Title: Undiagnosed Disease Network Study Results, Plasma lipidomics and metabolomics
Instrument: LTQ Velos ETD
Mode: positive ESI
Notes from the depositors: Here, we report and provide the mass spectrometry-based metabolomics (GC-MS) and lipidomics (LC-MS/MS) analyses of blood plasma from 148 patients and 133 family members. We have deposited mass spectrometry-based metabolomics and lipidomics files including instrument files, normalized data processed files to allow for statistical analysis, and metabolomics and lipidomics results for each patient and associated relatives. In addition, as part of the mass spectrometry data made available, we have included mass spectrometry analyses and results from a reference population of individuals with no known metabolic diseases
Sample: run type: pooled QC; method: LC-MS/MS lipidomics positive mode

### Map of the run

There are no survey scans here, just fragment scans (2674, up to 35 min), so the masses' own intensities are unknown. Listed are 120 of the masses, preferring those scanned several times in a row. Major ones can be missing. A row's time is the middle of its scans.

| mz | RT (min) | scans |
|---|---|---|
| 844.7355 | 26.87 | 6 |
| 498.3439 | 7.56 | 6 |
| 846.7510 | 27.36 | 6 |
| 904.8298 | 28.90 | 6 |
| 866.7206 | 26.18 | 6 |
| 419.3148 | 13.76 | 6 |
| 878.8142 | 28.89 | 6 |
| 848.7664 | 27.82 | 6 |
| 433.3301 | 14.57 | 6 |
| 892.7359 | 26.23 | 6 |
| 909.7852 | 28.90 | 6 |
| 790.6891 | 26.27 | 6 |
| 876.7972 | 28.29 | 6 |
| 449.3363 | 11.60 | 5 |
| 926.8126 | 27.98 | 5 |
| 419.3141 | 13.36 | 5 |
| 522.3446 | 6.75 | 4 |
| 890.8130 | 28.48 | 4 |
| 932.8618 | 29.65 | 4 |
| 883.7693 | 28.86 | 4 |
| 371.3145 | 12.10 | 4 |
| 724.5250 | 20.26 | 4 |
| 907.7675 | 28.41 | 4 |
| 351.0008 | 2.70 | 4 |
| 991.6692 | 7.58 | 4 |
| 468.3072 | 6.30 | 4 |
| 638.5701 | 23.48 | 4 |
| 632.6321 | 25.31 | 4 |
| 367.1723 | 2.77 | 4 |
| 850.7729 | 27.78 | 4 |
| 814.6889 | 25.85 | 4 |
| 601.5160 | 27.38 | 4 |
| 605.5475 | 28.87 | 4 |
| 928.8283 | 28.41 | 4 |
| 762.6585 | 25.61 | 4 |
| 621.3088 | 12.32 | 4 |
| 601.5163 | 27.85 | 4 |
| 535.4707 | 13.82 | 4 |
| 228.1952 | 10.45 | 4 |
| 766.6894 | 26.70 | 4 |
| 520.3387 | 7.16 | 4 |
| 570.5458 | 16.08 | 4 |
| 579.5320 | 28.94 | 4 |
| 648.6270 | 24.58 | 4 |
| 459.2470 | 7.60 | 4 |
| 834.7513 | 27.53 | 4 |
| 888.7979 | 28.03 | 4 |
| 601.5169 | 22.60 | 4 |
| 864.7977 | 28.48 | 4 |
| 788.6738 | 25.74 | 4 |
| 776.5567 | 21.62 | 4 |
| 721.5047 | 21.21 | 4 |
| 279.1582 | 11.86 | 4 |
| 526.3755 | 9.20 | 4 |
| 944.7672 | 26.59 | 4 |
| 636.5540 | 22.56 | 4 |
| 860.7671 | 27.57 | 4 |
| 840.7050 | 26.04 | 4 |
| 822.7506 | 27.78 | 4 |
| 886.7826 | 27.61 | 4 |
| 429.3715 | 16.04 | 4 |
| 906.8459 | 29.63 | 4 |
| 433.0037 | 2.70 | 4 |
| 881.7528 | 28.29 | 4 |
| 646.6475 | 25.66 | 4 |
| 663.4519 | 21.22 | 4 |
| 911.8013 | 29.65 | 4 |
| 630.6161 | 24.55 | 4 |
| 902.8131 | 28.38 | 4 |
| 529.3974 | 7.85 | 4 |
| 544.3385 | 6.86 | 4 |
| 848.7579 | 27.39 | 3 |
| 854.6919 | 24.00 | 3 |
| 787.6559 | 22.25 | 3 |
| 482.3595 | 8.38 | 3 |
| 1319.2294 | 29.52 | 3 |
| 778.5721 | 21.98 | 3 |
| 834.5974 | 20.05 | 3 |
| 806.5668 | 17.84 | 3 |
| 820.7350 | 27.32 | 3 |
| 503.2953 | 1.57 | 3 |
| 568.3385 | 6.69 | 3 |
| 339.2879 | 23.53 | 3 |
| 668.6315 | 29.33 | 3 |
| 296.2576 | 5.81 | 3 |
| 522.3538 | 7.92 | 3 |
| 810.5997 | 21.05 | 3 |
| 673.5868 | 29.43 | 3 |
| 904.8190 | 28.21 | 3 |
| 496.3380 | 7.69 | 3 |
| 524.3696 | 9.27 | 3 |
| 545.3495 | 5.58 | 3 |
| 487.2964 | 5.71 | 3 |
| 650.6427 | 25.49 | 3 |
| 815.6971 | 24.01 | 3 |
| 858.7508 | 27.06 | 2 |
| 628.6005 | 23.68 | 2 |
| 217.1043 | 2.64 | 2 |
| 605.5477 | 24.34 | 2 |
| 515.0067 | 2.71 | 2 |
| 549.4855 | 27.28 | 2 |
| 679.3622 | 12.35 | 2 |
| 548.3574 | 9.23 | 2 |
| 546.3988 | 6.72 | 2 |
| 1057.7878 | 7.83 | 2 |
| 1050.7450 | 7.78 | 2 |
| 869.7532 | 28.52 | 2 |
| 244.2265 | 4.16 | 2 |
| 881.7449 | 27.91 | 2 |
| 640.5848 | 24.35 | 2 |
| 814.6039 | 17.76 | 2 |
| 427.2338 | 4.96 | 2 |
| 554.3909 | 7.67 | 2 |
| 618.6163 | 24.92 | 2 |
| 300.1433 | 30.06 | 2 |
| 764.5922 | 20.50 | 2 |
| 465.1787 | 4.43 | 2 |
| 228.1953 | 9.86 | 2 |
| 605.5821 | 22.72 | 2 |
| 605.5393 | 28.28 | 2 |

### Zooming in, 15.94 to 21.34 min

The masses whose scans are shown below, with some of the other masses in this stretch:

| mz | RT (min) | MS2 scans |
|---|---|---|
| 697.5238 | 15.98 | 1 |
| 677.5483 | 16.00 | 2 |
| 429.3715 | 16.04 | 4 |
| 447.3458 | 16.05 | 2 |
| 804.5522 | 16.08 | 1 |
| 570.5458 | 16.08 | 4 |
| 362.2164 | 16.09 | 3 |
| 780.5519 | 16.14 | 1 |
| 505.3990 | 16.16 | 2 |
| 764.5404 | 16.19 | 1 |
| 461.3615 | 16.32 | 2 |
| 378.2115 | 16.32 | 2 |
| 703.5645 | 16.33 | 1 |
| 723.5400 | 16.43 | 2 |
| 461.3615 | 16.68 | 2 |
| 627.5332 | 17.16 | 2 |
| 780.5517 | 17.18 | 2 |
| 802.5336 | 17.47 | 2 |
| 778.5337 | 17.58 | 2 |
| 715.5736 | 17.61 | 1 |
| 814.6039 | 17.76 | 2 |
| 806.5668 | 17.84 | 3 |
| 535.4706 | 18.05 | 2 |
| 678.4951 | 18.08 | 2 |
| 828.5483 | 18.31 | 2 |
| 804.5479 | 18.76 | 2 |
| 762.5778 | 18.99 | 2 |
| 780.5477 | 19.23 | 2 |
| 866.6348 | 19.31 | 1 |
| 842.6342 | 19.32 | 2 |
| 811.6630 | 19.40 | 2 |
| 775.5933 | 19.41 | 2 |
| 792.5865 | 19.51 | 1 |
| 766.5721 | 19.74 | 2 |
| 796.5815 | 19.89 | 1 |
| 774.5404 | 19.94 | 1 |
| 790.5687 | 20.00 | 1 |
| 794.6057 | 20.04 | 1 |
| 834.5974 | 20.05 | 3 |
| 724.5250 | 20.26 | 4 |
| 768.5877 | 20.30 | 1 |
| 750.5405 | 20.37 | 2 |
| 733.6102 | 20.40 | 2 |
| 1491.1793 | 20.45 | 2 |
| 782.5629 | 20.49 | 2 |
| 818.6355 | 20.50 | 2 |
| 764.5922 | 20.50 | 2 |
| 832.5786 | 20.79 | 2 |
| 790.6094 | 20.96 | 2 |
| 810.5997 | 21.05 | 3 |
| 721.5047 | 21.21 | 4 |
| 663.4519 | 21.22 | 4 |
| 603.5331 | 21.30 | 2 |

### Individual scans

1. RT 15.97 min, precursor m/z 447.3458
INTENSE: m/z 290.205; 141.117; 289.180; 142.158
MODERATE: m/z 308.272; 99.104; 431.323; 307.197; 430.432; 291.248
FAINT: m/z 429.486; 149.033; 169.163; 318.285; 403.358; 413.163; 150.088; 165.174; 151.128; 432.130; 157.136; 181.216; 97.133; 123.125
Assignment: Tentative composition C28H47O4+. Much of the strong signal is not assigned to this ion.

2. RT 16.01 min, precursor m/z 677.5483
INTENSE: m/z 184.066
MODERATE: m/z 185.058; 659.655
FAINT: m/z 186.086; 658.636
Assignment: Tentative composition C37H76N2O6P+. What was isolated is the M+2 isotope of that ion.

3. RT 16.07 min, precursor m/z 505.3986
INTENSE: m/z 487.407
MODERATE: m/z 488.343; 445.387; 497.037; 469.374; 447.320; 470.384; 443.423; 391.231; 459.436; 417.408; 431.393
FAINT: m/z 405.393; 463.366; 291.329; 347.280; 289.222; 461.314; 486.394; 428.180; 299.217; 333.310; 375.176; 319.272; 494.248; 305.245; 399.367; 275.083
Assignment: Tentative composition C30H53N2O4+. This scan alone may not settle the call.

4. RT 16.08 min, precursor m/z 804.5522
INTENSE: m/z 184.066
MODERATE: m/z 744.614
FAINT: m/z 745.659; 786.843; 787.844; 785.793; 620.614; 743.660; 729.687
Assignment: Tentative composition C46H79NO8P+.

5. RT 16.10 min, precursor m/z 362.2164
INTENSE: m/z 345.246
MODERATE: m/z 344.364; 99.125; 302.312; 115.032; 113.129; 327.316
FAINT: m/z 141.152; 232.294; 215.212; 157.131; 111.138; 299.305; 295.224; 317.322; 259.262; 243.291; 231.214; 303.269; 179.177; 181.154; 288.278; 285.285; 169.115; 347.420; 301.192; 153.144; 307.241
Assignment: Ion formula C17H32NO7+; adduct and structure open. This scan alone may not settle the call. Much of the strong signal is not assigned to this ion.

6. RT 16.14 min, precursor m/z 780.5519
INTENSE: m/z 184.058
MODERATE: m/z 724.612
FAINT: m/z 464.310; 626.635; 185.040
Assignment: Tentative composition C44H79NO8P+. This scan alone may not settle the call.

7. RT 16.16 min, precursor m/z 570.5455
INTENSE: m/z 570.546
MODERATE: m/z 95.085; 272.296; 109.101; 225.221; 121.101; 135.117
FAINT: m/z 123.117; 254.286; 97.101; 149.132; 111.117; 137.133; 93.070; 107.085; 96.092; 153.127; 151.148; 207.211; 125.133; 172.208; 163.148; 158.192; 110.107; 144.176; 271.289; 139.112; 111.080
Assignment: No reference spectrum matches. No formula scored well. Small ions: 163.148 C12H19+, 153.127 C10H17O+, 151.148 C11H19+, 149.132 C11H17+, 137.133 C10H17+, 135.117 C10H15+, 125.133 C9H17+, 123.117 C9H15+, 121.101 C9H13+, 111.117 C8H15+, 109.101 C8H13+, 107.085 C8H11+, 97.101 C7H13+, 95.085 C7H11+, 93.070 C7H9+.

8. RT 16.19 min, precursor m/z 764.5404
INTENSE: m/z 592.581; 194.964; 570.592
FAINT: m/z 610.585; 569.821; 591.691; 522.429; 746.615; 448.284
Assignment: Tentative composition C40H79NO10P+. This scan alone may not settle the call.

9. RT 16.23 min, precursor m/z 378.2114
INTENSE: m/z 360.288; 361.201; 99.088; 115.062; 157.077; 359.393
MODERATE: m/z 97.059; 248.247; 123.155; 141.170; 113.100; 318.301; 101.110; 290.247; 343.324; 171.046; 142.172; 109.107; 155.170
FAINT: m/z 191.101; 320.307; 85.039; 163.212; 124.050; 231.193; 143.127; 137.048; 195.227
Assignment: Tentative composition C17H32NO8+. This scan alone may not settle the call. Much of the strong signal is not assigned to this ion.

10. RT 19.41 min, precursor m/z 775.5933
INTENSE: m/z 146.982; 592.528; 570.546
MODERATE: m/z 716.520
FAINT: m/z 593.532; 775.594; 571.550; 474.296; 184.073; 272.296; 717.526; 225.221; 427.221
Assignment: Tentative composition C42H84N2O8P+. Class: Glycerophospholipids. This scan alone may not settle the call.
Annotated peaks: 474.296 C24H45NO6P+; 592.528 C37H70NO4+; 716.520 C39H75NO8P+; 775.594 precursor

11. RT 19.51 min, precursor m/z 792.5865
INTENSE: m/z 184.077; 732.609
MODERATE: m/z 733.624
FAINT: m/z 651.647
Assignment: Tentative composition C46H83NO7P+. This scan alone may not settle the call.

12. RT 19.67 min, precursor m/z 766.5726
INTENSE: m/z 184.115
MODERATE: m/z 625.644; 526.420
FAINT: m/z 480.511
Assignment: Tentative composition C44H81NO7P+. This scan alone may not settle the call. Much of the strong signal is not assigned to this ion.

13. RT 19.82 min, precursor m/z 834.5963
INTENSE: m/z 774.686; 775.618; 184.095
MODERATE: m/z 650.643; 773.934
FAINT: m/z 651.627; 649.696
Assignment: Ion formula C48H85NO8P+; adduct and structure open. This scan alone may not settle the call. Much of the strong signal is not assigned to this ion.

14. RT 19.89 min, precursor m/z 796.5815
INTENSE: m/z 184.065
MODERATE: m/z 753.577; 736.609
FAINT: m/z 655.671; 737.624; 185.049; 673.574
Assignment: Tentative composition C45H83NO8P+. This scan alone may not settle the call.

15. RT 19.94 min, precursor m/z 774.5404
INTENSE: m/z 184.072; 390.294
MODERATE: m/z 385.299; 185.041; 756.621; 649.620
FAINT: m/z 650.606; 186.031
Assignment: Tentative composition C45H77NO7P+.

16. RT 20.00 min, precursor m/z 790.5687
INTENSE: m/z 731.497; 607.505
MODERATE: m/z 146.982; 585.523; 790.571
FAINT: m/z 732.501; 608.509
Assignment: C44H82NNaO7P+; most likely C44H82NO7P as [M+Na]+. No structure assigned. Class: Glycerophospholipids.
Annotated peaks: 146.982 C2H5NaO4P+; 585.523 C39H69O3+; 731.497 C41H73NaO7P+; 790.571 precursor

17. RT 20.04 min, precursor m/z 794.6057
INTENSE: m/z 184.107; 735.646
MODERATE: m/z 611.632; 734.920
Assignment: Ion formula C46H85NO7P+; adduct and structure open. This scan alone may not settle the call. Much of the strong signal is not assigned to this ion.

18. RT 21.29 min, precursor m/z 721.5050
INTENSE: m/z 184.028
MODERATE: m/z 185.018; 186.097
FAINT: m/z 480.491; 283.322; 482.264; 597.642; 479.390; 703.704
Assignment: Tentative composition C38H73O12+. This scan alone may not settle the call. Much of the strong signal is not assigned to this ion.

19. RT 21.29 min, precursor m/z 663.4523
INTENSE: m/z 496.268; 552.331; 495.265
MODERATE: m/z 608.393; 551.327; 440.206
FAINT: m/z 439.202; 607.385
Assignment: Likely Tris(2,4-di-tert-butylphenyl)phosphate, CC(C)(C)c1ccc(OP(=O)(Oc2ccc(C(C)(C)C)cc2C(C)(C)C)Oc2ccc(C(C)(C)C)cc2C(C)(C)C)c(C(C)(C)C)c1 (C42H63O4P, [M+H]+). Much of the strong signal is not assigned to this ion.

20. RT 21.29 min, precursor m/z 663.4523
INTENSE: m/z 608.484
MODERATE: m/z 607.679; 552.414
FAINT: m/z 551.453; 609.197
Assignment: Ion formula C42H64O4P+; adduct and structure open. This scan alone may not settle the call.

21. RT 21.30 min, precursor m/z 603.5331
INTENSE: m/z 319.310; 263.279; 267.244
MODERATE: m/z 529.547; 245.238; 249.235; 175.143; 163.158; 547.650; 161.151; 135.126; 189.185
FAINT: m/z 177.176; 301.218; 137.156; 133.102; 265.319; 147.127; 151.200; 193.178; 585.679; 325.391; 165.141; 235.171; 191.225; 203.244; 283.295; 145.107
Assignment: Ion formula C39H71O4+; adduct and structure open. This scan alone may not settle the call.

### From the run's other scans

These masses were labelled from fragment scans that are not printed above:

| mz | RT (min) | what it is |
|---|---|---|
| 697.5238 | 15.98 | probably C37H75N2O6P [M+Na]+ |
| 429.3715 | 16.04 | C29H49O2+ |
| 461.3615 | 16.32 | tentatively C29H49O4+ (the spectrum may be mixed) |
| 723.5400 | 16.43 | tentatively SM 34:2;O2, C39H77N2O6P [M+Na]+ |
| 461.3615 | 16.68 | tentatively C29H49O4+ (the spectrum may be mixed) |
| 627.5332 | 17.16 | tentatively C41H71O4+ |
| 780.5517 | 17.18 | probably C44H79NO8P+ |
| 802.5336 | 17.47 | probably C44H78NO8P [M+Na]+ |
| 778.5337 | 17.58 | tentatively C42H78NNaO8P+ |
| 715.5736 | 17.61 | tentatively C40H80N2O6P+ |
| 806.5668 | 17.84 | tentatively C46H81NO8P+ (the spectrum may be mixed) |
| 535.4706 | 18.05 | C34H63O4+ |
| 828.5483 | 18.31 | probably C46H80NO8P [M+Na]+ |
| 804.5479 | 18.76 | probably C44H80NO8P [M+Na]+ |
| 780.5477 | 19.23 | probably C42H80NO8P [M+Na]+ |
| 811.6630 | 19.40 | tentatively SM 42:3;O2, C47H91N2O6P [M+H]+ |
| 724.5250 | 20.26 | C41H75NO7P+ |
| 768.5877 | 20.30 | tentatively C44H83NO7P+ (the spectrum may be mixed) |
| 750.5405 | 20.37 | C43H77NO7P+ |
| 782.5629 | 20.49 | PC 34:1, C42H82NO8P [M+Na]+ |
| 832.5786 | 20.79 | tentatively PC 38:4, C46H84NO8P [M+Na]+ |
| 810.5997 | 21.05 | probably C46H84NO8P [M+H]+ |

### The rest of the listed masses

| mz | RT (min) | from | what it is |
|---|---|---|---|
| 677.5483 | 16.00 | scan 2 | perhaps an isotope peak of C37H76N2O6P+ |
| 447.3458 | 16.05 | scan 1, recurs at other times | tentatively C28H47O4+ (the spectrum may be mixed) (perhaps background, or a peak's tail) |
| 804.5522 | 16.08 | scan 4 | tentatively C46H79NO8P+ |
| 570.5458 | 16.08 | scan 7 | unknown |
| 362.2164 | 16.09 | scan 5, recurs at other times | probably C17H32NO7+ (the spectrum may be mixed) (perhaps background, or a peak's tail) |
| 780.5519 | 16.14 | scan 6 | tentatively C44H79NO8P+ |
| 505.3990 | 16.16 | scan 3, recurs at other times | tentatively C30H53N2O4+ (perhaps background, or a peak's tail) |
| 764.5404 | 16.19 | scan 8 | tentatively C40H79NO10P+ |
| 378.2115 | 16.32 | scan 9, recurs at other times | tentatively C17H32NO8+ (the spectrum may be mixed) (perhaps background, or a peak's tail) |
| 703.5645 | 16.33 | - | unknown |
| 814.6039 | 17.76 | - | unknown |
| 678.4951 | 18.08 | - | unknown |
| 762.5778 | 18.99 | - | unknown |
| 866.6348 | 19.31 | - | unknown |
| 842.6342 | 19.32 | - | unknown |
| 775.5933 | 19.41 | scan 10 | tentatively C42H84N2O8P+ |
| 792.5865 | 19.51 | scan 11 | tentatively C46H83NO7P+ |
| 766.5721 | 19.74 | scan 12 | tentatively C44H81NO7P+ (the spectrum may be mixed) |
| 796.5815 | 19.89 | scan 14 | tentatively C45H83NO8P+ |
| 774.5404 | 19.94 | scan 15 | tentatively C45H77NO7P+ |
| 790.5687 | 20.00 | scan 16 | probably C44H82NO7P [M+Na]+ |
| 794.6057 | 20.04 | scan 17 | probably C46H85NO7P+ (the spectrum may be mixed) |
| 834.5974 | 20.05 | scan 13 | probably C48H85NO8P+ (the spectrum may be mixed) |
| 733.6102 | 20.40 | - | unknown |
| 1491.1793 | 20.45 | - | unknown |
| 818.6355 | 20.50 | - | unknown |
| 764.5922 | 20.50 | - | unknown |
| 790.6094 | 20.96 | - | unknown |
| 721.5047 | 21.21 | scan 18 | tentatively C38H73O12+ (the spectrum may be mixed) |
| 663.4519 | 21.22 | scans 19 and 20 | likely Tris(2,4-di-tert-butylphenyl)phosphate, C42H63O4P [M+H]+ (the spectrum may be mixed), usually a lab contaminant |
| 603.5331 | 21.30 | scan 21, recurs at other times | probably C39H71O4+ (perhaps background, or a peak's tail) |